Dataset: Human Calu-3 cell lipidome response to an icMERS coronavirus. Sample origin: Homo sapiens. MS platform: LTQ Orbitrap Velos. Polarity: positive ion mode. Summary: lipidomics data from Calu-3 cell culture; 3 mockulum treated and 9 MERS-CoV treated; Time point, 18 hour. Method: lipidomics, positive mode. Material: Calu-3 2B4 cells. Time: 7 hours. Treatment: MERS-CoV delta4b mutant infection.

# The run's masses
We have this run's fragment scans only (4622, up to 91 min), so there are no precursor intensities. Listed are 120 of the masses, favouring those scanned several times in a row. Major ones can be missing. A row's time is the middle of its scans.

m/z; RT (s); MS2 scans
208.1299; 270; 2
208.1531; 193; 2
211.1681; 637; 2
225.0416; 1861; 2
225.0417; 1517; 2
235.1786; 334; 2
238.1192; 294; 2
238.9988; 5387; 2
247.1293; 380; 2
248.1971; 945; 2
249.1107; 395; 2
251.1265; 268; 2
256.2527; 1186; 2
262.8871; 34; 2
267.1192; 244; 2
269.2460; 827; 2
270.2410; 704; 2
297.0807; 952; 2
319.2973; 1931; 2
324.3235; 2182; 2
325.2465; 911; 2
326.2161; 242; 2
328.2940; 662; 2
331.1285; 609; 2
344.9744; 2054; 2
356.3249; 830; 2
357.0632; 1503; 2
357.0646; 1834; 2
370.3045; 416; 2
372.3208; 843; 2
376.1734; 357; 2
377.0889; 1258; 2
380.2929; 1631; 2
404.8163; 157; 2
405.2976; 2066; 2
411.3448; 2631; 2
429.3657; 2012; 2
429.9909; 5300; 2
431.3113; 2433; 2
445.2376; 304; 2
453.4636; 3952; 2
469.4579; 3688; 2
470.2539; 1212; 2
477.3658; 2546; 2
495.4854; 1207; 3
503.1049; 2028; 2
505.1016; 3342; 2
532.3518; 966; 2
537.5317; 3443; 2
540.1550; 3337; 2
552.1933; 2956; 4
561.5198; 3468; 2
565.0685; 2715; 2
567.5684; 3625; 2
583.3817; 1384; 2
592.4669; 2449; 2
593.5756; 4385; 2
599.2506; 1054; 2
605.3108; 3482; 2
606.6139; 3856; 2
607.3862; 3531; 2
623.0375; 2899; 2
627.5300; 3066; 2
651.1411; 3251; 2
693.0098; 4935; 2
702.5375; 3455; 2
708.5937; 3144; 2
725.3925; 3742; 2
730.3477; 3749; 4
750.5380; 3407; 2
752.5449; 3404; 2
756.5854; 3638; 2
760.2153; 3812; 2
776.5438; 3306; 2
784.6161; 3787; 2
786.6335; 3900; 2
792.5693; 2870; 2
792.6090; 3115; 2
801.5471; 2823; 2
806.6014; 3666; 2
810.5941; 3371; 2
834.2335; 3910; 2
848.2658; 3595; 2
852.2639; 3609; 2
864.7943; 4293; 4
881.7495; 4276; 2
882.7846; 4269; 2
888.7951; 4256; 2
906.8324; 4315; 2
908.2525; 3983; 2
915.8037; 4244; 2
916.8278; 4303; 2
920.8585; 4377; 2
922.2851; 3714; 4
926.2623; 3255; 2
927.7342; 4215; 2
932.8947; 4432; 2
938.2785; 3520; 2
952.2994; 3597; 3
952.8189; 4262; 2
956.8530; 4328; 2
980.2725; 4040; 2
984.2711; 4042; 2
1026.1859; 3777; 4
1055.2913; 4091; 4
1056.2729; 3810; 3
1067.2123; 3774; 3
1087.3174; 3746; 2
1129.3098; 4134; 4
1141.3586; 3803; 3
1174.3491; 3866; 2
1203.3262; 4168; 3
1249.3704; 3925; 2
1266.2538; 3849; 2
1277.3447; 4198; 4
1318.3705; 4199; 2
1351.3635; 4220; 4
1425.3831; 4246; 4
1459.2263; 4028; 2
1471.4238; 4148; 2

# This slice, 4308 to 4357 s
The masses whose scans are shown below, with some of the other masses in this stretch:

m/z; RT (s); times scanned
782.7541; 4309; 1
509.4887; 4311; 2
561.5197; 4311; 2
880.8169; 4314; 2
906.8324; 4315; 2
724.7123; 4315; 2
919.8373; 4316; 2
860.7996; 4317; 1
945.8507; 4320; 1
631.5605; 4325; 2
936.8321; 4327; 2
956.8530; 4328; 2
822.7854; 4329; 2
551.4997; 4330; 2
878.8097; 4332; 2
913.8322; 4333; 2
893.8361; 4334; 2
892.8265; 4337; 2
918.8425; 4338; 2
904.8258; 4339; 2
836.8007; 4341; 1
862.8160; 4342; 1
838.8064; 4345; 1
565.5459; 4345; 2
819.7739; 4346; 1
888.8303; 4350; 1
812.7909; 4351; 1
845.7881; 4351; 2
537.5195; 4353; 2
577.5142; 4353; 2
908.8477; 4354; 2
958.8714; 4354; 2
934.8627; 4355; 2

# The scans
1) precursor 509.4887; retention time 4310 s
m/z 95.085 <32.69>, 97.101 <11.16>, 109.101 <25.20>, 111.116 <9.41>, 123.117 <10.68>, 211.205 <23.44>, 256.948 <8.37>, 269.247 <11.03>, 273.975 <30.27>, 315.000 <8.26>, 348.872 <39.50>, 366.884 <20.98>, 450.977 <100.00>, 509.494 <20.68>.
Tentative composition C33H65O3+. A better scan would help confirm this. Some main peaks are unassigned, so the spectrum may be mixed.

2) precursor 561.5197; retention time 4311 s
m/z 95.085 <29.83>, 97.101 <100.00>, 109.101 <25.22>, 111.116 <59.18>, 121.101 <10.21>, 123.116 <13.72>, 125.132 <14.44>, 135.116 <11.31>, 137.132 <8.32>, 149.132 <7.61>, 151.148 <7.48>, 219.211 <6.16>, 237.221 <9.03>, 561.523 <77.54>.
Ranked ion formulas (unconfirmed): C37H69O3+, score 0.85. If C37H69O3+: fragment formulas: 237.221 C16H29O+, 219.211 C16H27+, 151.148 C11H19+, 149.132 C11H17+, 137.132 C10H17+, 135.116 C10H15+, 125.132 C9H17+, 123.116 C9H15+, 121.101 C9H13+, 111.116 C8H15+, 109.101 C8H13+, 97.101 C7H13+, 95.085 C7H11+.

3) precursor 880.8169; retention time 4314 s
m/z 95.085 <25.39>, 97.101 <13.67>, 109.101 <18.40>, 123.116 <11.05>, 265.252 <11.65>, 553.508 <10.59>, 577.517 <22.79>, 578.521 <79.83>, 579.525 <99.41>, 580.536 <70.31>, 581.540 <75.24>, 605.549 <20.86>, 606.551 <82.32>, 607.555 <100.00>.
Tentative composition C55H108NO6+. What was isolated is the M+2 isotope of that ion.

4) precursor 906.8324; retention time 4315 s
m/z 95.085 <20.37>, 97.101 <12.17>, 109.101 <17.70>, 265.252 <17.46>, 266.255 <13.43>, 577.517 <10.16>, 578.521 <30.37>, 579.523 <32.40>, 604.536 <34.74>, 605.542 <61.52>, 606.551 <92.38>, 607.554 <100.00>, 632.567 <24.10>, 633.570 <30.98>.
Ion formula C57H110NO6+; adduct and structure open. What was isolated is the M+2 isotope of that ion.

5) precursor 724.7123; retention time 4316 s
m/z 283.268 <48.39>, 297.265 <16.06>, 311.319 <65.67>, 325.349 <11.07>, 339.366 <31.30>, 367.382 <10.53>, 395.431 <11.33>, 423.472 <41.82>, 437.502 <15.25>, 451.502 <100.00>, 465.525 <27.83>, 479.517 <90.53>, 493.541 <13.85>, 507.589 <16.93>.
Tentative composition C46H94NO4+.

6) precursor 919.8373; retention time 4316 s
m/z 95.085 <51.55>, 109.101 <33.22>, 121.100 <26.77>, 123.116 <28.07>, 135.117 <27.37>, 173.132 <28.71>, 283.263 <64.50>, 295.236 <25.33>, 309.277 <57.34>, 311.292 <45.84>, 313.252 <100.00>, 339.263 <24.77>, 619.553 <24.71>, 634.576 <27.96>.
Tentative composition C57H111N2O6+. Another ion of the same compound would help confirm this.
Fragment ions:
m/z 634.576 C40H76NO4+
m/z 619.553 C39H73NO4+•
m/z 339.263 C19H35N2O3+
m/z 313.252 C22H33O+
m/z 309.277 C20H37O2+
m/z 295.236 C17H31N2O2+
m/z 283.263 C18H35O2+
m/z 173.132 C13H17+
m/z 135.117 C10H15+
m/z 123.116 C9H15+
m/z 121.100 C9H13+
m/z 109.101 C8H13+
m/z 95.085 C7H11+

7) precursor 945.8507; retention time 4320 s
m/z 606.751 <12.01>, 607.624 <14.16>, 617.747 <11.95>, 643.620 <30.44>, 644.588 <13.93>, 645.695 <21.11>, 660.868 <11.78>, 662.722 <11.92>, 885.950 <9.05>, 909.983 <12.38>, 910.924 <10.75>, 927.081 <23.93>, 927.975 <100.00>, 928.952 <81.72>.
Tentative composition C59H113N2O6+. Another ion of the same compound would help confirm this.

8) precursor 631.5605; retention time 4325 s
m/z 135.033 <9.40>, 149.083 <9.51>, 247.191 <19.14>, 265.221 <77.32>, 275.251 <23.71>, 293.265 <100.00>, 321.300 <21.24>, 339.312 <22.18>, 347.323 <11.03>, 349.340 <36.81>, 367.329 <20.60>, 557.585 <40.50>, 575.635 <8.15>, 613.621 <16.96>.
Tentative composition C41H75O4+. A better scan would help confirm this.

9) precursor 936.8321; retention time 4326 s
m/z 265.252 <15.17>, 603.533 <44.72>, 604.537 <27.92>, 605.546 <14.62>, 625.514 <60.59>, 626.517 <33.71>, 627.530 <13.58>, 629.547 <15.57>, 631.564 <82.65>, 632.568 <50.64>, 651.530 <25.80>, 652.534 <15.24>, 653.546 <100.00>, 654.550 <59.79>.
Tentative composition C61H110NO5+.

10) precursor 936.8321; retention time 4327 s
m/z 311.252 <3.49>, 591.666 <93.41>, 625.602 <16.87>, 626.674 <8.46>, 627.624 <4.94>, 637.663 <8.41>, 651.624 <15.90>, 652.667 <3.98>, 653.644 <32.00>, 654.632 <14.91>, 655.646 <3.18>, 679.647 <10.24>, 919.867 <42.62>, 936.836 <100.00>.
Tentative composition C61H110NO5+. A better scan would help confirm this.
Fragment ions:
m/z 936.836 precursor
m/z 653.644 C42H85O4+
m/z 637.663 C46H85+
m/z 627.624 C40H83O4+

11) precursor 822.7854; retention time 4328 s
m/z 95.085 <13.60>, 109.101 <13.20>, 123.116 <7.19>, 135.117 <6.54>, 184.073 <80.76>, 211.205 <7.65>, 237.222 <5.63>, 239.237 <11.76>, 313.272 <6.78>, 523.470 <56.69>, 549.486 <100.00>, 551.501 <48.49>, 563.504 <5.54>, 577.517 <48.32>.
By mass alone: 135.117 C10H15+, 123.116 C9H15+, 109.101 C8H13+, 95.085 C7H11+.

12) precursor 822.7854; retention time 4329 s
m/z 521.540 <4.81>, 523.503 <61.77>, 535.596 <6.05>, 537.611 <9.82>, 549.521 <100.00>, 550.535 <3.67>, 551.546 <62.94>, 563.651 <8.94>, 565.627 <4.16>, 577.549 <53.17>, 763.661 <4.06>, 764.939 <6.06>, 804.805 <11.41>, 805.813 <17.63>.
Ion C52H104NO5+, likely [M+NH4]+ of C52H100O5; structure open.

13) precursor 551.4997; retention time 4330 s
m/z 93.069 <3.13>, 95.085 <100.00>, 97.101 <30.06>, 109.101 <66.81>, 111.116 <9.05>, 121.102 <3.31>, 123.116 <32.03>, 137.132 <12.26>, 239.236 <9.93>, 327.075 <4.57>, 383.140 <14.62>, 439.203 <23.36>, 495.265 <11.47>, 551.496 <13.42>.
Ion formula C35H67O4+; adduct and structure open. Class: Glycerolipids.
Fragment ions:
m/z 551.496 precursor
m/z 239.236 C16H31O+
m/z 137.132 C10H17+
m/z 123.116 C9H15+
m/z 111.116 C8H15+
m/z 109.101 C8H13+
m/z 97.101 C7H13+
m/z 95.085 C7H11+

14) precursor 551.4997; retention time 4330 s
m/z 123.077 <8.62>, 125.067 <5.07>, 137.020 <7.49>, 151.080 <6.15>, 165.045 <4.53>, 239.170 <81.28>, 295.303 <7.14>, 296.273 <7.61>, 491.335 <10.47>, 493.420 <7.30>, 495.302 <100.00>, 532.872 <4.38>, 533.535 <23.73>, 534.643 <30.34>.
Ion formula C35H67O4+; adduct and structure open. A better scan would help confirm this.

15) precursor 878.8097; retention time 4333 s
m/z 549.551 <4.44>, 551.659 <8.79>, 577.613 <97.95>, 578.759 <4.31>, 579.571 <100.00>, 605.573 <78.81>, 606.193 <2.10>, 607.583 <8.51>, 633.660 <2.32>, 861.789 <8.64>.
Tentative composition C55H108NO6+.
Fragment ions:
m/z 861.789 C55H105O6+ (loss of NH3)
m/z 579.571 C38H75O3+

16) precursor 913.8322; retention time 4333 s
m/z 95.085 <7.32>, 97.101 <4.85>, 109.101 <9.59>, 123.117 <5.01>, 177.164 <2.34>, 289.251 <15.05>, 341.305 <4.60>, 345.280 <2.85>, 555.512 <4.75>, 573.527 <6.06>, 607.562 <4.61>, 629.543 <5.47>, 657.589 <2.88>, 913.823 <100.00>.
By mass alone: 123.117 C9H15+, 109.101 C8H13+, 97.101 C7H13+, 95.085 C7H11+.

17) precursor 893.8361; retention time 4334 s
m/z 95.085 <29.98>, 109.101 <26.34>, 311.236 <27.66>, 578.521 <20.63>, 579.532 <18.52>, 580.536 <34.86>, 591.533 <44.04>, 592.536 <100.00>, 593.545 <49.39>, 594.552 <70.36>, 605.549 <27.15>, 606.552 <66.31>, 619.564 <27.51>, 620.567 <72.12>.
By mass alone: 109.101 C8H13+, 95.085 C7H11+.

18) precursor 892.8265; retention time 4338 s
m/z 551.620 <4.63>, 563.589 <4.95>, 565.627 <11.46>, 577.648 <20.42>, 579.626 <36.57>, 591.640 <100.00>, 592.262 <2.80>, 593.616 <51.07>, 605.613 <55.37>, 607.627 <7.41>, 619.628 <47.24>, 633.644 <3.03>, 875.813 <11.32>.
Ion formula C56H110NO6+; adduct and structure open. A better scan would help confirm this.

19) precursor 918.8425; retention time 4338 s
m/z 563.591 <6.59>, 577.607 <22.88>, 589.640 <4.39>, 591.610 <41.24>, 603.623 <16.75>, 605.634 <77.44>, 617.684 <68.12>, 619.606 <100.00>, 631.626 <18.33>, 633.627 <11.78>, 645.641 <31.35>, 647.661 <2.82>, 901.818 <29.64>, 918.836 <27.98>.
Ion formula C58H112NO6+; adduct and structure open. A better scan would help confirm this.

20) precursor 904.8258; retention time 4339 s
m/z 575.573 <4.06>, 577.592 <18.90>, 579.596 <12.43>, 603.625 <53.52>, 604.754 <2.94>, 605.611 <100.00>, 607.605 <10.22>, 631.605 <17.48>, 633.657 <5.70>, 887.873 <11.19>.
Ion formula C57H110NO6+; adduct and structure open. A better scan would help confirm this.

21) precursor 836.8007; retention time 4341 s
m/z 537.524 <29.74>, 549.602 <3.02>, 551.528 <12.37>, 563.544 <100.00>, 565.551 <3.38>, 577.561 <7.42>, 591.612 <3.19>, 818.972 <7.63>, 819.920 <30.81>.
Ion formula C53H106NO5+; adduct and structure open.

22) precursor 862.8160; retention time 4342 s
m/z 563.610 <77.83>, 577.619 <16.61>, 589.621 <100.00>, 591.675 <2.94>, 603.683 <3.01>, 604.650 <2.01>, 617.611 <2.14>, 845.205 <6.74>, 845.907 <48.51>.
Tentative composition C55H108NO5+. A better scan would help confirm this.

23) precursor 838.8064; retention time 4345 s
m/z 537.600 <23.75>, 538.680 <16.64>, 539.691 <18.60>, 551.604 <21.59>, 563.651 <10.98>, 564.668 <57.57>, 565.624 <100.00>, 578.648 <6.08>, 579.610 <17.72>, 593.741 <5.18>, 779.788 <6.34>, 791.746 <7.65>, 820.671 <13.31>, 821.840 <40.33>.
Tentative composition C53H106NO5+. What was isolated is the M+2 isotope of that ion.

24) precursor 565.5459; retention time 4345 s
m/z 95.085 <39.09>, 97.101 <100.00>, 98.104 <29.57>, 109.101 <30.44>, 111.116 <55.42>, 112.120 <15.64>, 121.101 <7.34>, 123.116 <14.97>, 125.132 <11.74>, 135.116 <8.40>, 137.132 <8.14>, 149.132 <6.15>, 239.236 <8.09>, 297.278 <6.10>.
By mass alone: 149.132 C11H17+, 137.132 C10H17+, 135.116 C10H15+, 125.132 C9H17+, 123.116 C9H15+, 121.101 C9H13+, 111.116 C8H15+, 109.101 C8H13+, 97.101 C7H13+, 95.085 C7H11+.

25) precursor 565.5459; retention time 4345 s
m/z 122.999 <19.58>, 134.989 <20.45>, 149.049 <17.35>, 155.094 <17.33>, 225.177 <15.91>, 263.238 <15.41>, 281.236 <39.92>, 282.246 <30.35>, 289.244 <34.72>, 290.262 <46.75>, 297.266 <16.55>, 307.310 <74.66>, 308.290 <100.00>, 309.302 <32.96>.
Unassigned.

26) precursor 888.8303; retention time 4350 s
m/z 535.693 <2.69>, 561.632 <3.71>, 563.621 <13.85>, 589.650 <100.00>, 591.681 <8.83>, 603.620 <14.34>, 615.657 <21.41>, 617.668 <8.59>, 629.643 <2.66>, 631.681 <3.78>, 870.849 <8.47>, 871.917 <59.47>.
Tentative composition C57H110NO5+. A better scan would help confirm this.

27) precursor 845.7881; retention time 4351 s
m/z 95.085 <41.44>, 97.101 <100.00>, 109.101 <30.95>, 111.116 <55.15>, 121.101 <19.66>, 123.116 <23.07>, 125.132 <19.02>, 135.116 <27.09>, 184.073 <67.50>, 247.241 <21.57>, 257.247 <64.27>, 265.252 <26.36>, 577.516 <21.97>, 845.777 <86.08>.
By mass alone: 135.116 C10H15+, 125.132 C9H17+, 123.116 C9H15+, 121.101 C9H13+, 111.116 C8H15+, 109.101 C8H13+, 97.101 C7H13+, 95.085 C7H11+.

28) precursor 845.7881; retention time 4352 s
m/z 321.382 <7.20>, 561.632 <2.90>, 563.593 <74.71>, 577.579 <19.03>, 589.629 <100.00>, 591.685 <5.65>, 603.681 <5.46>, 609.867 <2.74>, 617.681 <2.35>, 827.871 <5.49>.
Tentative composition C55H105O5+. A better scan would help confirm this.

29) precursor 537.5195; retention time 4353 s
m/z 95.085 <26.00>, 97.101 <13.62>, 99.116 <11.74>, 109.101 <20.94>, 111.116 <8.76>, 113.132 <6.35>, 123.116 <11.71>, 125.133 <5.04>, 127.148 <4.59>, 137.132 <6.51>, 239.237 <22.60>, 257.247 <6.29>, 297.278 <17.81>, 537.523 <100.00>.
Ranked ion formulas (unconfirmed): C35H69O3+, score 0.68. The first would be C35H68O3 as [M+H]+. If C35H69O3+: peaks explained: 297.278 C19H37O2+, 257.247 C16H33O2+, 239.237 C16H31O+, 137.132 C10H17+, 127.148 C9H19+, 125.133 C9H17+, 123.116 C9H15+, 113.132 C8H17+, 111.116 C8H15+, 109.101 C8H13+, 99.116 C7H15+, 97.101 C7H13+, 95.085 C7H11+.

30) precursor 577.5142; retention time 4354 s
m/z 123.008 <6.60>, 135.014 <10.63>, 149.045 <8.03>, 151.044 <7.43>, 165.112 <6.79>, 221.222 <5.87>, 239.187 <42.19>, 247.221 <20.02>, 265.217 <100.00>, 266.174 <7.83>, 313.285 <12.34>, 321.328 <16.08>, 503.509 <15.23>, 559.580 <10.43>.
Tentative composition C37H69O4+. A better scan would help confirm this.

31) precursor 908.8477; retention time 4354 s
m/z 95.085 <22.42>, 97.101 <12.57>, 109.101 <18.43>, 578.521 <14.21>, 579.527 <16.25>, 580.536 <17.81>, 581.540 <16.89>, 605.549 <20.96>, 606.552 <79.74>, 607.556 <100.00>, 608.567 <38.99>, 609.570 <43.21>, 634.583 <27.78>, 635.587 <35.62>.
Ion formula C57H112NO6+; adduct and structure open. What was isolated is the M+2 isotope of that ion.

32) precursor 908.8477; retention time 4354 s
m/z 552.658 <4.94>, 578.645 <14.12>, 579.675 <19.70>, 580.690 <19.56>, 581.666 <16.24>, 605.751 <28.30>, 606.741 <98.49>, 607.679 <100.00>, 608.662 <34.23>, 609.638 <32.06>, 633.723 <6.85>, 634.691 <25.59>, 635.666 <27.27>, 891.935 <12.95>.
Tentative composition C57H112NO6+. What was isolated is the M+2 isotope of that ion.

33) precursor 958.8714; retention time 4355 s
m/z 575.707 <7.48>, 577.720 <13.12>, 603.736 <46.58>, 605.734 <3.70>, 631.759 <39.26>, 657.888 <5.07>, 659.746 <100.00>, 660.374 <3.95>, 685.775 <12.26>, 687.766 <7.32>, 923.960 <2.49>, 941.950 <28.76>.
Tentative composition C61H116NO6+. A better scan would help confirm this.

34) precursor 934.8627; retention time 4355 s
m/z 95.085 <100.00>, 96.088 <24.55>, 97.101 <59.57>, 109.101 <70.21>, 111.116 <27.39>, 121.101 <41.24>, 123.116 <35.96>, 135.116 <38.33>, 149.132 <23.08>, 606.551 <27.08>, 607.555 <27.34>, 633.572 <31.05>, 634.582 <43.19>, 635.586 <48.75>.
Tentative composition C59H114NO6+.

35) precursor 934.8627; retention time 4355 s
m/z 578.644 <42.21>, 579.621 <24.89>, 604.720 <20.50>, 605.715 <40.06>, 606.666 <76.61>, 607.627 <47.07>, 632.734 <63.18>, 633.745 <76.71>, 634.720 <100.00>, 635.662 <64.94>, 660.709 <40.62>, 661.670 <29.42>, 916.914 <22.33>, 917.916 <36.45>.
Tentative composition C59H114NO6+. What was isolated is the M+2 isotope of that ion.

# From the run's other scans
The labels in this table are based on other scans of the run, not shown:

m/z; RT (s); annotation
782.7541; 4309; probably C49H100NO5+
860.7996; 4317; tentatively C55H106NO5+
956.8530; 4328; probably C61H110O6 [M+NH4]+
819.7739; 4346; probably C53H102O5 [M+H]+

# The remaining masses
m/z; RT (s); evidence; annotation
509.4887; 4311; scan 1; tentatively C33H65O3+ (the spectrum may be mixed)
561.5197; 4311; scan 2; no label
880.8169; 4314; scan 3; perhaps an isotope peak of C55H108NO6+
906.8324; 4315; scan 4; perhaps an isotope peak of C57H110NO6+
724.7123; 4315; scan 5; tentatively C46H94NO4+
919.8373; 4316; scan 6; tentatively C57H111N2O6+
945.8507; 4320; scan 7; tentatively C59H113N2O6+
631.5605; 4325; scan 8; tentatively C41H75O4+
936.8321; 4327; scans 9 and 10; tentatively C61H110NO5+
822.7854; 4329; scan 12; probably C52H100O5 [M+NH4]+
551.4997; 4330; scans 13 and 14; C35H67O4+
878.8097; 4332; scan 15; tentatively C55H108NO6+
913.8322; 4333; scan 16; no label
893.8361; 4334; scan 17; no label
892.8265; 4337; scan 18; probably C56H110NO6+
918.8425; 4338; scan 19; probably C58H112NO6+
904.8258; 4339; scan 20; probably C57H110NO6+
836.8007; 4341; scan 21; probably C53H106NO5+
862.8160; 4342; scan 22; tentatively C55H108NO5+
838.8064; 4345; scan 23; perhaps an isotope peak of C53H106NO5+
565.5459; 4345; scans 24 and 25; no label
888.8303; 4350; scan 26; tentatively C57H110NO5+
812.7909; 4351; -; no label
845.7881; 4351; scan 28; tentatively C55H105O5+
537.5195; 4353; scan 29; no label
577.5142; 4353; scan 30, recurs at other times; tentatively C37H69O4+ (perhaps background, or a peak's tail)
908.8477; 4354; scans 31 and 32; perhaps an isotope peak of C57H112NO6+
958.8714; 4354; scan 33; tentatively C61H116NO6+
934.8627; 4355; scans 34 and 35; perhaps an isotope peak of C59H114NO6+